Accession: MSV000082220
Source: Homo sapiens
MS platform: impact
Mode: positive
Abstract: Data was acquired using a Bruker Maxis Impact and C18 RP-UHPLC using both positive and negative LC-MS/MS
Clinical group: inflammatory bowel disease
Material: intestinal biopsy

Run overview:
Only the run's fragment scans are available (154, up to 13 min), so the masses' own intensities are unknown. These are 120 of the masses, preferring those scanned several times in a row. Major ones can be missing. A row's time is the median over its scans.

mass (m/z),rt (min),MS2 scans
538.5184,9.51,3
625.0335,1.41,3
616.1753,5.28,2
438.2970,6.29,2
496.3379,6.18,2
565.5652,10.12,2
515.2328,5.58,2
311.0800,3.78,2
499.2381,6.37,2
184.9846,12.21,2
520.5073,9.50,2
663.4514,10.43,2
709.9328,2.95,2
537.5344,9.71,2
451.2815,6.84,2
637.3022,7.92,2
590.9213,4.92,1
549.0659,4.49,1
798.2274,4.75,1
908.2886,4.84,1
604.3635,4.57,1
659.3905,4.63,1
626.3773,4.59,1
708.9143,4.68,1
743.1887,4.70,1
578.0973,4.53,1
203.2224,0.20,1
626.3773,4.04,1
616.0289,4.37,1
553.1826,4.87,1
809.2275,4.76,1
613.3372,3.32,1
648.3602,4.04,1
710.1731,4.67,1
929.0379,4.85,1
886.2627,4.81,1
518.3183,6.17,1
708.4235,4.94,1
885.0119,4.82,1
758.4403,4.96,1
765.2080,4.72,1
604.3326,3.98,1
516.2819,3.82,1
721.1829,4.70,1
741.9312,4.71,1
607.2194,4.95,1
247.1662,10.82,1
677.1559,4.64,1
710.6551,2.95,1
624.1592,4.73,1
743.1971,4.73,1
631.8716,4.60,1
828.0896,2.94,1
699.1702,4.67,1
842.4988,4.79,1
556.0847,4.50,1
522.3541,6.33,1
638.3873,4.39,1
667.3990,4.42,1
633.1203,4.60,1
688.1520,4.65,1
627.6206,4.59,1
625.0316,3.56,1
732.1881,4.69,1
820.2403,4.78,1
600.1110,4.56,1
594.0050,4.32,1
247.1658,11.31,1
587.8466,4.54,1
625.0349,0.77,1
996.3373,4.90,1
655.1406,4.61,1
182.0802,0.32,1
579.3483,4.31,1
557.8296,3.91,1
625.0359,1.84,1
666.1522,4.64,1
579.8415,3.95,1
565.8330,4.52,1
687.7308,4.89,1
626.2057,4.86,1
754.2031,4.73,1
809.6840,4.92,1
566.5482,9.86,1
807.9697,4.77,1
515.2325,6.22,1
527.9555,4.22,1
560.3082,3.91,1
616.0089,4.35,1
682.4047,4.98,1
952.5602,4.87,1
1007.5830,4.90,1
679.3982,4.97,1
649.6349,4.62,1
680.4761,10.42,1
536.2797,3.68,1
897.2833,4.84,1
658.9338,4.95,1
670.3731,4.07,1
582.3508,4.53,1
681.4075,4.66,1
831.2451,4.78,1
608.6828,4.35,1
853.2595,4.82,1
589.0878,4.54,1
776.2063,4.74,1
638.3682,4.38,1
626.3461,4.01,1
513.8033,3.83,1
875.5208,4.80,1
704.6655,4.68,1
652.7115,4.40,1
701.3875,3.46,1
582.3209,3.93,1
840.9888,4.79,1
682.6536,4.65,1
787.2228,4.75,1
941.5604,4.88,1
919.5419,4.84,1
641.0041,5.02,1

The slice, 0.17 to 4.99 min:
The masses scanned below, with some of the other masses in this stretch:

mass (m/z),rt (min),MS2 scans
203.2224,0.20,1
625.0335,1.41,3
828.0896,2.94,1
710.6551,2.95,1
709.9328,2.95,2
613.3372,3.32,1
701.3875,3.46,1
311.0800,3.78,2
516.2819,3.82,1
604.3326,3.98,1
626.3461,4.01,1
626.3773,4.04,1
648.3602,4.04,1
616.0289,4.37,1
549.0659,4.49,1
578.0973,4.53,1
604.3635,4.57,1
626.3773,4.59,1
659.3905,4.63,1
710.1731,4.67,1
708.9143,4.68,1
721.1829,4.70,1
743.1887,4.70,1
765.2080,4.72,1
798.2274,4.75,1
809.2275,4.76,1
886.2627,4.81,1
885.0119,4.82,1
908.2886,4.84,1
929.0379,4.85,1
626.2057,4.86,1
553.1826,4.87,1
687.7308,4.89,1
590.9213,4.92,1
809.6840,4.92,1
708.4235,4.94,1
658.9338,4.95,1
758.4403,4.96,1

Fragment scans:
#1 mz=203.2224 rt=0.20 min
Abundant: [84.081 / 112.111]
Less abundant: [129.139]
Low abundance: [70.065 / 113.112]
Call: Likely formula C10H26N4 ([M+H]+, ion C10H27N4+). Much of the strong signal is not assigned to this ion.

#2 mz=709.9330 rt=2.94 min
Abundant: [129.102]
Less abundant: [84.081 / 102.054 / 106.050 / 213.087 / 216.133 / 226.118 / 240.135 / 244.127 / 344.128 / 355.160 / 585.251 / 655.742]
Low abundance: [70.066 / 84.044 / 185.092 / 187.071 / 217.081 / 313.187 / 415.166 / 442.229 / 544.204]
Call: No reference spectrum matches. Formula: undetermined. Fragments with one fitting formula: 102.054 C4H8NO2+, 84.081 C5H10N+, 70.066 C4H8N+. Often a marker: 84.081 (lysine or pipecolate immonium); isomers are possible.

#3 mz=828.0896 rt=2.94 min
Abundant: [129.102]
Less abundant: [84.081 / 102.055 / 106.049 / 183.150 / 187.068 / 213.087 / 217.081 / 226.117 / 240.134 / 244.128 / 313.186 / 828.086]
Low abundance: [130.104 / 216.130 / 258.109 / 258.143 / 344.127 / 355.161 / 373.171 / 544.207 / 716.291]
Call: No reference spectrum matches. Formula: undetermined. Fragments with one fitting formula: 106.049 C3H8NO3+, 102.055 C4H8NO2+, 84.081 C5H10N+.

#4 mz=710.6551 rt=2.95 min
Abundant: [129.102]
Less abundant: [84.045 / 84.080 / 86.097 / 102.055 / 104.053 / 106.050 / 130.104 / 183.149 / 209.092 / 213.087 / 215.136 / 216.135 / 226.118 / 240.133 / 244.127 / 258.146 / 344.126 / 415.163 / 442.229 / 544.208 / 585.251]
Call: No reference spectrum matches. Formula: undetermined. Fragments with one fitting formula: 102.055 C4H8NO2+, 86.097 C5H12N+, 84.080 C5H10N+. Often a marker: 84.080 (lysine or pipecolate immonium); isomers are possible.

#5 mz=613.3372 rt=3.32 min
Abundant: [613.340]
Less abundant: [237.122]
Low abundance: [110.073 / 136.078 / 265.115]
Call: Composition C26H54NaO14+; not identified further. This ion alone may not settle the call.

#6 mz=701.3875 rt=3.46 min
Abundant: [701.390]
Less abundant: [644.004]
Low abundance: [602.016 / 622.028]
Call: Ion formula probably C30H62NaO16+. This ion alone may not settle the call.

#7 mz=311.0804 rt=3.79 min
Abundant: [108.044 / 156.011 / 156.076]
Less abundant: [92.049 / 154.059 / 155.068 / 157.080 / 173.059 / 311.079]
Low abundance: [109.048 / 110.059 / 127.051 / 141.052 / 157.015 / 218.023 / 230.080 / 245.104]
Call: [M+H]+ of C12H14N4O4S, probably Sulfadimethoxine, COc1cc(NS(=O)(=O)c2ccc(N)cc2)nc(OC)n1. Likely class: Benzene and substituted derivatives.
Ranked candidates for C12H14N4O4S [M+H]+: Sulfadimethoxine, COc1cc(NS(=O)(=O)c2ccc(N)cc2)nc(OC)n1, p=0.79; sulphamoprine, COc1cc(OC)nc(NS(=O)(=O)c2ccc(N)cc2)n1, p=0.09; Sulfadoxine, COc1ncnc(NS(=O)(=O)c2ccc(N)cc2)c1OC, p=0.05; something else, p=0.07
Peak formulas, by exact mass: 92.049 C6H6N+; 108.044 C6H6NO+; 127.051 C5H7N2O2+ loss of C7H8N2O2S; 154.059 C6H8N3O2+ loss of C6H7NO2S; 156.011 C6H6NO2S+ loss of C6H9N3O2; 156.076 C6H10N3O2+ loss of C6H5NO2S; 218.023 C6H8N3O4S+ loss of C6H7N; 245.104 C12H13N4O2+ loss of H2O2S; 311.079 precursor

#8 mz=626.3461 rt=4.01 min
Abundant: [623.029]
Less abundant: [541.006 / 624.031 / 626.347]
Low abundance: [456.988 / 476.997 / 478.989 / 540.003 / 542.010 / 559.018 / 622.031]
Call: Ion formula probably C32H52NO11+. This scan alone may not settle the call. Much of the strong signal is not assigned to this ion.

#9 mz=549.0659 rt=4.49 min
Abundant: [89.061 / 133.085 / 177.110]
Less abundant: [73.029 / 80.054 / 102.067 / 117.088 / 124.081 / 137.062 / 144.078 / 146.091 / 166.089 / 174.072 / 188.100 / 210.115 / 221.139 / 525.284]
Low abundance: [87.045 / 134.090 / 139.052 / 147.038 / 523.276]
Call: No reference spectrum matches. Formula: undetermined. Fragments with one fitting formula: 89.061 C4H9O2+, 87.045 C4H7O2+, 73.029 C3H5O2+. Often a marker: 89.061 (polyethylene glycol unit); isomers are possible.

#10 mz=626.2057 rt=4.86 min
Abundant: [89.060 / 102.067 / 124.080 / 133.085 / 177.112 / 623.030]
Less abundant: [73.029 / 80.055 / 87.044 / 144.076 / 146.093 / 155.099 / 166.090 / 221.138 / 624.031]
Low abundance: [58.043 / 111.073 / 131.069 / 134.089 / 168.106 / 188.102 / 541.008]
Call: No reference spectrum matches. Formula: undetermined. Fragments with one fitting formula: 89.060 C4H9O2+, 87.044 C4H7O2+, 73.029 C3H5O2+. Often a marker: 89.060 (polyethylene glycol unit); isomers are possible.

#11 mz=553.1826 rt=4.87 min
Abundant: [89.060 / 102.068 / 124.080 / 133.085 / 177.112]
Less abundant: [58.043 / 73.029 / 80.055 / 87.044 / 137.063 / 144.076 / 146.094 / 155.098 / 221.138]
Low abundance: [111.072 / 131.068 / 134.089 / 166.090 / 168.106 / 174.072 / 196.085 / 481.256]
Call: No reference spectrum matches. Formula: undetermined. Fragments with one fitting formula: 89.060 C4H9O2+, 87.044 C4H7O2+, 73.029 C3H5O2+. Often a marker: 89.060 (polyethylene glycol unit); isomers are possible.

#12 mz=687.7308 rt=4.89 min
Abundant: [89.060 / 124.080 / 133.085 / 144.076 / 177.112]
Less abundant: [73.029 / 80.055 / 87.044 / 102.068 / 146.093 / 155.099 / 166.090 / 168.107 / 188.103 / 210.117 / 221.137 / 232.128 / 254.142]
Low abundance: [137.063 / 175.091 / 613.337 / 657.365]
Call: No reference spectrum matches. Formula: undetermined. Fragments with one fitting formula: 89.060 C4H9O2+, 87.044 C4H7O2+, 73.029 C3H5O2+. Often a marker: 89.060 (polyethylene glycol unit); isomers are possible.

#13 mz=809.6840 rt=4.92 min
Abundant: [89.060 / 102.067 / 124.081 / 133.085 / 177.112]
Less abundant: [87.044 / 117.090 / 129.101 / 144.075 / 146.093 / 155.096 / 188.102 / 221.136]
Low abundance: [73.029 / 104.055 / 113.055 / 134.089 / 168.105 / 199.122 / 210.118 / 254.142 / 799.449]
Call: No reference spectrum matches. Formula: undetermined. Fragments with one fitting formula: 89.060 C4H9O2+, 87.044 C4H7O2+, 73.029 C3H5O2+. Often a marker: 89.060 (polyethylene glycol unit); isomers are possible.

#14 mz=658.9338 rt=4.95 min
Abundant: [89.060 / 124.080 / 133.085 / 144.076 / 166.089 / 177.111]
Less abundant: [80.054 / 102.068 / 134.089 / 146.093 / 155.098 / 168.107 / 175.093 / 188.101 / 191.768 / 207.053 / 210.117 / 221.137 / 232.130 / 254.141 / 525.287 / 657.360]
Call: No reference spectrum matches. Formula: undetermined. Fragments with one fitting formula: 89.060 C4H9O2+. Often a marker: 89.060 (polyethylene glycol unit); isomers are possible.

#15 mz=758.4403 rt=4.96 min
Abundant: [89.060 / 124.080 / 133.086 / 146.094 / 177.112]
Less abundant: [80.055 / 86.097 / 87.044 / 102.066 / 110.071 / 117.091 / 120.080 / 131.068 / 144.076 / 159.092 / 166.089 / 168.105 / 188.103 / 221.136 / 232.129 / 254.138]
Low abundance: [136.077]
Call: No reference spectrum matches. Formula: undetermined. Fragments with one fitting formula: 89.060 C4H9O2+, 87.044 C4H7O2+, 86.097 C5H12N+. Often a marker: 89.060 (polyethylene glycol unit); isomers are possible.

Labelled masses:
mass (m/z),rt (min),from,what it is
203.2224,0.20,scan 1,probably C10H26N4 [M+H]+ (the spectrum may be mixed)
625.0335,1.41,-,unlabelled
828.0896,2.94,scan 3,unlabelled
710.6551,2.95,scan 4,unlabelled
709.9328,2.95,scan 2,unlabelled
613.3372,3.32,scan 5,probably C26H54NaO14+
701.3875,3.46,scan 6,tentatively C30H62NaO16+
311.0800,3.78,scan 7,"likely Sulfadimethoxine, C12H14N4O4S [M+H]+, often an added standard"
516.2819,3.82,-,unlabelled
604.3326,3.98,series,"probably an ethoxylated polymer, in a series with steps of C2H4O"
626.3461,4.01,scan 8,"tentatively C32H52NO11+ (the spectrum may be mixed), in a PEG-type series, so probably a contaminant"
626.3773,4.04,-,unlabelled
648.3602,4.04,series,"probably an ethoxylated polymer, in a series with steps of C2H4O"
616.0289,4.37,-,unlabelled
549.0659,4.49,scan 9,unlabelled
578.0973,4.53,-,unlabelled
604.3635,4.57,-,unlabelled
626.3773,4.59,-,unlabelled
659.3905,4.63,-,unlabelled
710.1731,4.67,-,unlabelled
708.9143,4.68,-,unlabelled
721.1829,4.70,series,"probably an ethoxylated polymer, in a series with steps of C2H4O"
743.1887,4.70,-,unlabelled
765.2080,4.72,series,"probably an ethoxylated polymer, in a series with steps of C2H4O"
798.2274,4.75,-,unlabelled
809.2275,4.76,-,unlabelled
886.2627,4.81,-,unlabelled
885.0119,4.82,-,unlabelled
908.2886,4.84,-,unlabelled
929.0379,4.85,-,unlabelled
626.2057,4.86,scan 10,unlabelled
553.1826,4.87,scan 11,unlabelled
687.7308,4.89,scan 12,unlabelled
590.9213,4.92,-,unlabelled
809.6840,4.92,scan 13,unlabelled
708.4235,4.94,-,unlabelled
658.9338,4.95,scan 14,unlabelled
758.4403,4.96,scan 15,unlabelled